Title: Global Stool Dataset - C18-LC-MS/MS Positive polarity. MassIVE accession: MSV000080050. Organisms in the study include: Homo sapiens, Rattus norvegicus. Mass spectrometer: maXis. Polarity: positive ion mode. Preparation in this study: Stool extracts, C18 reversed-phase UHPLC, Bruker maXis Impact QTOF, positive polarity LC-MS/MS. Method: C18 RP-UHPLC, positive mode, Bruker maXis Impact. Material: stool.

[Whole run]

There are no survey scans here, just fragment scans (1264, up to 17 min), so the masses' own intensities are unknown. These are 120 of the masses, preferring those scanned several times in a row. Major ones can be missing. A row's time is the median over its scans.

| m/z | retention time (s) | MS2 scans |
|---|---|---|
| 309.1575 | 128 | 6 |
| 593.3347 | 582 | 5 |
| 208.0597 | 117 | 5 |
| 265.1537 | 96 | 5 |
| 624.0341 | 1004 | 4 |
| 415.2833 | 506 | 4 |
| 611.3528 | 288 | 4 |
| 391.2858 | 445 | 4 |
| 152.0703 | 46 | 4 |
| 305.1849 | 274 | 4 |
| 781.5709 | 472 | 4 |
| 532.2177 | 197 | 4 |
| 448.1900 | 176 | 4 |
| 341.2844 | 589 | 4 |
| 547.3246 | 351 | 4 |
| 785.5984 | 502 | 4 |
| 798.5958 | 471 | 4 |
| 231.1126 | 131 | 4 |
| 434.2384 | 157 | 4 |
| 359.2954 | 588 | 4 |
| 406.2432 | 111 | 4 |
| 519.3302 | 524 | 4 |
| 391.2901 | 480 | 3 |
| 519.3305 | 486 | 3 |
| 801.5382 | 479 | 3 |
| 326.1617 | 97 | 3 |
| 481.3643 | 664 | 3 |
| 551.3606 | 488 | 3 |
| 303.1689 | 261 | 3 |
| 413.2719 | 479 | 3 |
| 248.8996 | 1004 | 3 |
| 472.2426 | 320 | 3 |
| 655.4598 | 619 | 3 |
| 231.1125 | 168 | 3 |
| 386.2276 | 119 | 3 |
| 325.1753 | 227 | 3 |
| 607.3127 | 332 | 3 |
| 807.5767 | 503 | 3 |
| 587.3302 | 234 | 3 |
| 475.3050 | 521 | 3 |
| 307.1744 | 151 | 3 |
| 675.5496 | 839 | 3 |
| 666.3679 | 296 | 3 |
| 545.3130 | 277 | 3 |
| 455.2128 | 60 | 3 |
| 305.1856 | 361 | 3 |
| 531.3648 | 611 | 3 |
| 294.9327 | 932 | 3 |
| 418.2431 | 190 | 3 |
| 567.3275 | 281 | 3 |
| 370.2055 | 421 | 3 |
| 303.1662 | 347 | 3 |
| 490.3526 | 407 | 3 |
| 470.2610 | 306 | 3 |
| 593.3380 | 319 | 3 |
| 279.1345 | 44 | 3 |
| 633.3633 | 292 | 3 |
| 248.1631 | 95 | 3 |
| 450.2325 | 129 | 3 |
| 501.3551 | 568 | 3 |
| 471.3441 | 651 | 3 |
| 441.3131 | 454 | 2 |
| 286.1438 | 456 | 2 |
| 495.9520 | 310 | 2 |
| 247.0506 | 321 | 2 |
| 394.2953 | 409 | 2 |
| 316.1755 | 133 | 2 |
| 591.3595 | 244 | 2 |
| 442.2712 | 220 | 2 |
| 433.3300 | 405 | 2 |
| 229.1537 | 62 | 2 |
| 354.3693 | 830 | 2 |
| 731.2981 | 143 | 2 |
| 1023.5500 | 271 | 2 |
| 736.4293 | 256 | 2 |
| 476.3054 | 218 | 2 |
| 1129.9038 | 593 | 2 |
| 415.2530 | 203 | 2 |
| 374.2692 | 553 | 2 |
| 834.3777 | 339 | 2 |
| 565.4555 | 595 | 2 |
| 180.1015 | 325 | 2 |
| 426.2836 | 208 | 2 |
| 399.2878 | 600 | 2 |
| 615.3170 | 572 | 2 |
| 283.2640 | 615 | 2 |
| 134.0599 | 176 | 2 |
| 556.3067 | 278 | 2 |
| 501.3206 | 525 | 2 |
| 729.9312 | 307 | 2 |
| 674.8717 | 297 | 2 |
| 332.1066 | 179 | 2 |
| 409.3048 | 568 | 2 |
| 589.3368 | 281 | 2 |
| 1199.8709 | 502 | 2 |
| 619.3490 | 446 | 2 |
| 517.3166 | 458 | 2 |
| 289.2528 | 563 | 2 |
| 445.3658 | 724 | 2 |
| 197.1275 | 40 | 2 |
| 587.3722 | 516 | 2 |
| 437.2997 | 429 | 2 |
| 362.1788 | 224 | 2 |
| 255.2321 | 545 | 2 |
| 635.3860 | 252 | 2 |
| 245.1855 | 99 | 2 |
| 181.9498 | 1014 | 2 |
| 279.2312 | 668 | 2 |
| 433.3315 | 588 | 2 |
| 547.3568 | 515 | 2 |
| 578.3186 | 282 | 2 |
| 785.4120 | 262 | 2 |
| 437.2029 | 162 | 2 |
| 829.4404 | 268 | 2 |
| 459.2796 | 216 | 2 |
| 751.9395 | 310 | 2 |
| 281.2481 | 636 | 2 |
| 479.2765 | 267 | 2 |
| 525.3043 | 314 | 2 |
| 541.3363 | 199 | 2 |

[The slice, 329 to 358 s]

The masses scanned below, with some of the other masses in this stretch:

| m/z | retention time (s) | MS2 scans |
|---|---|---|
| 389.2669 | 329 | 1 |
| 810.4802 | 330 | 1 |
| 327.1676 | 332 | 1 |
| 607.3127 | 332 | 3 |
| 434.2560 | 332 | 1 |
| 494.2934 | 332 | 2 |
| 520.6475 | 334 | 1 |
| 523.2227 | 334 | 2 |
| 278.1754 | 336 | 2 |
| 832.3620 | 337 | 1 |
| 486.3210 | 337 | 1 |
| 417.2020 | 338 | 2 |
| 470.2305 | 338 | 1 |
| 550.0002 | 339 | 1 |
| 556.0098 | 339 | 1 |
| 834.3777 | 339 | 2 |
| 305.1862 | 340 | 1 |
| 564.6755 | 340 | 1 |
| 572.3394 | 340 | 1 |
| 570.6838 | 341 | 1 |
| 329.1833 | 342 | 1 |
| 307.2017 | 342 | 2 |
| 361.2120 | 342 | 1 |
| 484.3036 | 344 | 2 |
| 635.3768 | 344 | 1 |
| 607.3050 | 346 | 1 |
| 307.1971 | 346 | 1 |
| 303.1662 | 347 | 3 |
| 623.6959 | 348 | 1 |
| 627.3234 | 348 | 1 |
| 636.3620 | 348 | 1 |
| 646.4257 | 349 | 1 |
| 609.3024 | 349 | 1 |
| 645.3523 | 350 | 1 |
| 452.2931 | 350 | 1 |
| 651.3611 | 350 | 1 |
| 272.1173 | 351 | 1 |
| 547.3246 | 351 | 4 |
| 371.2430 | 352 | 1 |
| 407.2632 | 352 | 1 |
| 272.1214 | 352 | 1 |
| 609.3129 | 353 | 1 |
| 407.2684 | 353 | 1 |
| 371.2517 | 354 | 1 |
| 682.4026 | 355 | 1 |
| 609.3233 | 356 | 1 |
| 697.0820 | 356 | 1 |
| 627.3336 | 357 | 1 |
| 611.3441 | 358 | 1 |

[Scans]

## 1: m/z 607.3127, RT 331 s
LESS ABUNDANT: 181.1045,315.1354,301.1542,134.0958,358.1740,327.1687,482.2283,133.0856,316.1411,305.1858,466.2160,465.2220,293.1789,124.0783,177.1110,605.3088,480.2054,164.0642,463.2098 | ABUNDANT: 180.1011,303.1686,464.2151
Ion C33H43N4O7+, likely [M+H]+ of C33H42N4O7; structure open. Estimated probability 0.83. Class: Tetrapyrroles and derivatives. A better scan would help confirm this.

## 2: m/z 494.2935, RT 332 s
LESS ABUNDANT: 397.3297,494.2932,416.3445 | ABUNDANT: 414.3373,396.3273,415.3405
Fragments: 414.3373 C27H44NO2+, 396.3273 C27H42NO+. Ion C27H44NO5S+, likely [M+H]+ of C27H43NO5S; structure open. Estimated probability 0.81.

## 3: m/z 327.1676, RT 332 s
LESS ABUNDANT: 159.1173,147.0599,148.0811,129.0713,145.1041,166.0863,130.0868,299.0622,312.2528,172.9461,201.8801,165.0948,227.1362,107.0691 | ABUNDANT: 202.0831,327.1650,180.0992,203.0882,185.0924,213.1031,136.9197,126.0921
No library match. No formula scored well. Fragments with one fitting formula: 159.1173 C12H15+, 130.0868 C6H12NO2+, 126.0921 C7H12NO+, 107.0691 C4H11O3+.

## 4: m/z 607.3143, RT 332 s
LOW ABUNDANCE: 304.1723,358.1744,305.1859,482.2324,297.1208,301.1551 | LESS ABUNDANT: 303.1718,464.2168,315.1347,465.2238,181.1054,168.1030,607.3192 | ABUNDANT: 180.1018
Ion C33H43N4O7+, likely [M+H]+ of C33H42N4O7; structure open. A better scan would help confirm this. Estimated probability 0.83.

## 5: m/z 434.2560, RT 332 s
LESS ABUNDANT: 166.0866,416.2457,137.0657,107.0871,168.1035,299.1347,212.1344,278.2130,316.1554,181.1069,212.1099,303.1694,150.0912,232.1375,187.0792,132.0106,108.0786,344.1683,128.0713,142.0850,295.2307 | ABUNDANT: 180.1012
Fragment formulas: 416.2457 C24H34NO5+, 316.1554 C18H22NO4+, 278.2130 C17H28NO2+, 166.0866 C9H12NO2+. Ion formula probably C24H36NO6+. Estimated probability 0.66.

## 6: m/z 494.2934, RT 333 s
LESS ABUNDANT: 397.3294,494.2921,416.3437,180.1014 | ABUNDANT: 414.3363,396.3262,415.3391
Fragment formulas: 414.3363 C27H44NO2+, 396.3262 C27H42NO+. Ion C27H44NO5S+, likely [M+H]+ of C27H43NO5S; structure open. Estimated probability 0.81.

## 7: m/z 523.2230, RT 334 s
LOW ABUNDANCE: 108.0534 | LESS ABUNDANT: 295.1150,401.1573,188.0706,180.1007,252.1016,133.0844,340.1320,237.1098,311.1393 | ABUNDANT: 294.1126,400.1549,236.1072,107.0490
Peaks explained: 400.1549 C25H22NO4+, 294.1126 C18H16NO3+, 236.1072 C16H14NO+. Ion formula probably C32H31N2O5+. Estimated probability 0.69.

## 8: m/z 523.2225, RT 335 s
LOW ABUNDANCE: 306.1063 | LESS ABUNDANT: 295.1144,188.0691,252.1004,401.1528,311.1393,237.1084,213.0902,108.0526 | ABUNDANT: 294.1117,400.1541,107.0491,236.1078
Assigned product ions: 400.1541 C25H22NO4+, 294.1117 C18H16NO3+, 252.1004 C16H14NO2+, 236.1078 C16H14NO+, 188.0691 C11H10NO2+, 107.0491 C7H7O+. Ion formula probably C32H31N2O5+. Estimated probability 0.69.

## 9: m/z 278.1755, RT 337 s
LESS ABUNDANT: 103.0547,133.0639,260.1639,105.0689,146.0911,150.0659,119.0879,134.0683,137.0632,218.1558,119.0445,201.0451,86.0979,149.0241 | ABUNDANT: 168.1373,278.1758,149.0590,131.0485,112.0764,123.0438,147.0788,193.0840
Fragment formulas: 168.1373 C10H18NO+, 149.0590 C9H9O2+, 131.0485 C9H7O+, 112.0764 C6H10NO+. Ion C16H24NO3+, likely [M+H]+ of C16H23NO3; structure open. Estimated probability 0.78.
Possible structures for C16H23NO3 [M+H]+ (probability): O=C(CCCCc1ccc(O)c(O)c1)N1CCCCC1 0.44 | something else 0.56

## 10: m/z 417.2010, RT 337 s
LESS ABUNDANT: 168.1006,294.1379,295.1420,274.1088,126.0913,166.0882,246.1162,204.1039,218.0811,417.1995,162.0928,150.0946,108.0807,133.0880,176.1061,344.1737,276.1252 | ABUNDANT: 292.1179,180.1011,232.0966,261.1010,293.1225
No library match. No formula scored well. Fragments with one fitting formula: 108.0807 C7H10N+.

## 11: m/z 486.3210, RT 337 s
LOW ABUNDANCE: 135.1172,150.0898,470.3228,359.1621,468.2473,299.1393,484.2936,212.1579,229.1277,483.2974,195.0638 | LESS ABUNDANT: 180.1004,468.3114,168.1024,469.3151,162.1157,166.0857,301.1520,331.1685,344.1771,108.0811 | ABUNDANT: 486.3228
Ion formula probably C29H44NO5+. A better scan would help confirm this.

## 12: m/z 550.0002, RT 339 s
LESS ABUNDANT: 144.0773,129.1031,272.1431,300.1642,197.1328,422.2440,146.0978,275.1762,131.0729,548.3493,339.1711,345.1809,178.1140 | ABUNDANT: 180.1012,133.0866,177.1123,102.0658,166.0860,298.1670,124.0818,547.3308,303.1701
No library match. Candidate ion formulas, none certain: C17H24BrCl2KN5O4+ 0.19. Fragments with one fitting formula: 129.1031 C6H13N2O+.

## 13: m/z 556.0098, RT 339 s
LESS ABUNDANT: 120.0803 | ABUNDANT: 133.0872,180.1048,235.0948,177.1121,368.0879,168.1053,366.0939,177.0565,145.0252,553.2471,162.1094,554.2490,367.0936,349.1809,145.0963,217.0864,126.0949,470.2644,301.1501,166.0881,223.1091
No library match. No formula scored well. Fragments with one fitting formula: 145.0963 C6H13N2O2+, 120.0803 C8H10N+. Possible markers: 120.0803 (phenylalanine immonium).

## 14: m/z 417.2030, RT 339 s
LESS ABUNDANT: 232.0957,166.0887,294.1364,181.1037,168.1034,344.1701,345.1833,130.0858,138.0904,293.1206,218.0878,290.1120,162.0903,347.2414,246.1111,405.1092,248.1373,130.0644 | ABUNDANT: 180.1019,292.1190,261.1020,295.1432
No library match. No formula scored well.

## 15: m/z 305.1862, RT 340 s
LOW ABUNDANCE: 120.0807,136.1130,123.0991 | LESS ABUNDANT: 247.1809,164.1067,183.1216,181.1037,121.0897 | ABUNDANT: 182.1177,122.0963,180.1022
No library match. Candidate ion formulas, none certain: C17H25N2O3+ 0.60. The first would be C17H24N2O3 as [M+H]+. Under C17H25N2O3+: assigned product ions: 247.1809 C15H23N2O+, 182.1177 C10H16NO2+, 122.0963 C8H12N+.

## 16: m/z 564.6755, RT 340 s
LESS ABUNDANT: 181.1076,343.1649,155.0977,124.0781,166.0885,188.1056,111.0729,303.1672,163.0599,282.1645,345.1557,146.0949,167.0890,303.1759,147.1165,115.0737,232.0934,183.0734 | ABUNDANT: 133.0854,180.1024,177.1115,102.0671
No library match. No formula scored well. Fragments with one fitting formula: 147.1165 C11H15+.

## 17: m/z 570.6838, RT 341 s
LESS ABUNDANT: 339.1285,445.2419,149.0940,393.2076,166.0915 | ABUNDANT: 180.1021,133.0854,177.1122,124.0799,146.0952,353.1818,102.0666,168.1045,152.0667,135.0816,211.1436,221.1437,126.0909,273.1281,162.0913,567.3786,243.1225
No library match. No formula scored well. Fragments with one fitting formula: 135.0816 C9H11O+.

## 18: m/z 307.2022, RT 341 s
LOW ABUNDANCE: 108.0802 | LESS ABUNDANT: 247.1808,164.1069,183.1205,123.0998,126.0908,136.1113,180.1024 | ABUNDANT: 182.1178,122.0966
Assigned product ions: 182.1178 C10H16NO2+, 122.0966 C8H12N+. Ion formula probably C17H27N2O3+. Estimated probability 0.51.

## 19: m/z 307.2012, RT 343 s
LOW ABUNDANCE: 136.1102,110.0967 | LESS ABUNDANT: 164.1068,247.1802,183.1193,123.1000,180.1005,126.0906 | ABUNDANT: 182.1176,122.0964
Fragment formulas: 182.1176 C10H16NO2+, 122.0964 C8H12N+. Ion formula probably C17H27N2O3+. Estimated probability 0.51.

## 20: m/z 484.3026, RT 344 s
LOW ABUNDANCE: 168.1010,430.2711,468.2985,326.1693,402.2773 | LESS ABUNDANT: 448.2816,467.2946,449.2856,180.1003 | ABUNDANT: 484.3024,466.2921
Ion C29H42NO5+, likely [M+H]+ of C29H41NO5; structure open. Estimated probability 0.88.
Possible structures for C29H41NO5 [M+H]+ (probability): CC1CC(=O)C2CC(=O)C3C(C)(CC45OC(=O)CC3(C)C4(C)CCC34CC(C)CC(CN35)O4)C2C1 (in silico) 0.13 | C=C1CC2C(CC(=O)C3C2(C)CC24OC(=O)CC3(C)C2(C)CCC23CC(C)CC(CN24)O3)CC1O 0.06 | something else 0.81

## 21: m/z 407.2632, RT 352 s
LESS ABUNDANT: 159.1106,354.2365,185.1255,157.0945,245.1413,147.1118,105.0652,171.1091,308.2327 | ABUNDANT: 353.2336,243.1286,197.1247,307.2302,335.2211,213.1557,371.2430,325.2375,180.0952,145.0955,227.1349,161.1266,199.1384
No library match. No formula scored well. Neutral losses: 2 H2O to 371.2430. Fragments with one fitting formula: 147.1118 C6H15N2O2+, 105.0652 C3H9N2O2+.

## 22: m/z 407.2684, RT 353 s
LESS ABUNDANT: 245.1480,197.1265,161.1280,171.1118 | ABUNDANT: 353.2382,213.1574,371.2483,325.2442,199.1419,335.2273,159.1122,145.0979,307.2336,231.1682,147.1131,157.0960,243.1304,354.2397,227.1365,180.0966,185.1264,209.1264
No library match. No formula scored well. Neutral losses: 2 H2O to 371.2483, 3 H2O to 353.2382.

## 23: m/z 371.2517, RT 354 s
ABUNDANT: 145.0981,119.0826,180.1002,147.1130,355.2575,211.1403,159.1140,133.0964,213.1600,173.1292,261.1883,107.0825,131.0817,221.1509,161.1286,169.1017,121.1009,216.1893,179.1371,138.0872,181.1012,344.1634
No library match. No formula scored well. Fragments with one fitting formula: 169.1017 C13H13+, 133.0964 C5H13N2O2+, 121.1009 C9H13+.

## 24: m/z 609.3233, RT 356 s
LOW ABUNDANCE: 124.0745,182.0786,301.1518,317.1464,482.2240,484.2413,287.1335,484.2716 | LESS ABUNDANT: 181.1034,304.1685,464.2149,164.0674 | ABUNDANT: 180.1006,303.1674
Peaks explained: 464.2149 C26H30N3O5+, 164.0674 C4H10N3O4+. Ion C33H45N4O7+, likely [M+H]+ of C33H44N4O7; structure open. Estimated probability 0.85.

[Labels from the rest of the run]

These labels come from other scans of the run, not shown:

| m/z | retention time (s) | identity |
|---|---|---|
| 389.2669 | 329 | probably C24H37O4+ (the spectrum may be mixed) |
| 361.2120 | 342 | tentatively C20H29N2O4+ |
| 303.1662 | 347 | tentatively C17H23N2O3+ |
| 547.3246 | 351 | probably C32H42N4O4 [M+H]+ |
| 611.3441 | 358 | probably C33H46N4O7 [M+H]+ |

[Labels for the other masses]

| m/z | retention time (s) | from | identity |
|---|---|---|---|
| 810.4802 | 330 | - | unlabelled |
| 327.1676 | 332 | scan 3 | unlabelled |
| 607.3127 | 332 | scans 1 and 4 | probably C33H42N4O7 [M+H]+ |
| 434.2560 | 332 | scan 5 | tentatively C24H36NO6+ |
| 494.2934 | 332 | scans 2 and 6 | probably C27H43NO5S [M+H]+ |
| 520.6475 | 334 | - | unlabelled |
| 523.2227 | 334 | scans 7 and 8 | tentatively C32H31N2O5+ |
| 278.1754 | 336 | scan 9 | probably C16H23NO3 [M+H]+ |
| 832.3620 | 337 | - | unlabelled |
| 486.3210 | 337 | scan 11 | tentatively C29H44NO5+ |
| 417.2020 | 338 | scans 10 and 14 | unlabelled |
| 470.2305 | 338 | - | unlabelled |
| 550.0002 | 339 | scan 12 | unlabelled |
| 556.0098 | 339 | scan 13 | unlabelled |
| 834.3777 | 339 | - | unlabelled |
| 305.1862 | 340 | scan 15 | unlabelled |
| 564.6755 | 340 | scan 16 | unlabelled |
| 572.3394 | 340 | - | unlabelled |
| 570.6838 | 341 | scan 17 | unlabelled |
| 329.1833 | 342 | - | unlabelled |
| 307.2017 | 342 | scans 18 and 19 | tentatively C17H27N2O3+ |
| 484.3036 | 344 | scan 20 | probably C29H41NO5 [M+H]+ |
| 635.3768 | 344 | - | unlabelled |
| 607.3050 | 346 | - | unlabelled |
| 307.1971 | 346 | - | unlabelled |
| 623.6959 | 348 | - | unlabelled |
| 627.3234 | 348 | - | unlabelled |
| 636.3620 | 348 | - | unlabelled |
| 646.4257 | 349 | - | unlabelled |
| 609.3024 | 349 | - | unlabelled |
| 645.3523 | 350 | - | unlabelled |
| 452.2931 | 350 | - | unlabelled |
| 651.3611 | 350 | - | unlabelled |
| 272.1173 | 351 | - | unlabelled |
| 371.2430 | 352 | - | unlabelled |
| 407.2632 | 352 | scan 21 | unlabelled |
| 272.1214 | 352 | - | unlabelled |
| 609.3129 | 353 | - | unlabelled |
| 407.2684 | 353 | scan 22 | unlabelled |
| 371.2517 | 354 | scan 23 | unlabelled |
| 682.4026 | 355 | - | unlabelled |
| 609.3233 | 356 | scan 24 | probably C33H44N4O7 [M+H]+ |
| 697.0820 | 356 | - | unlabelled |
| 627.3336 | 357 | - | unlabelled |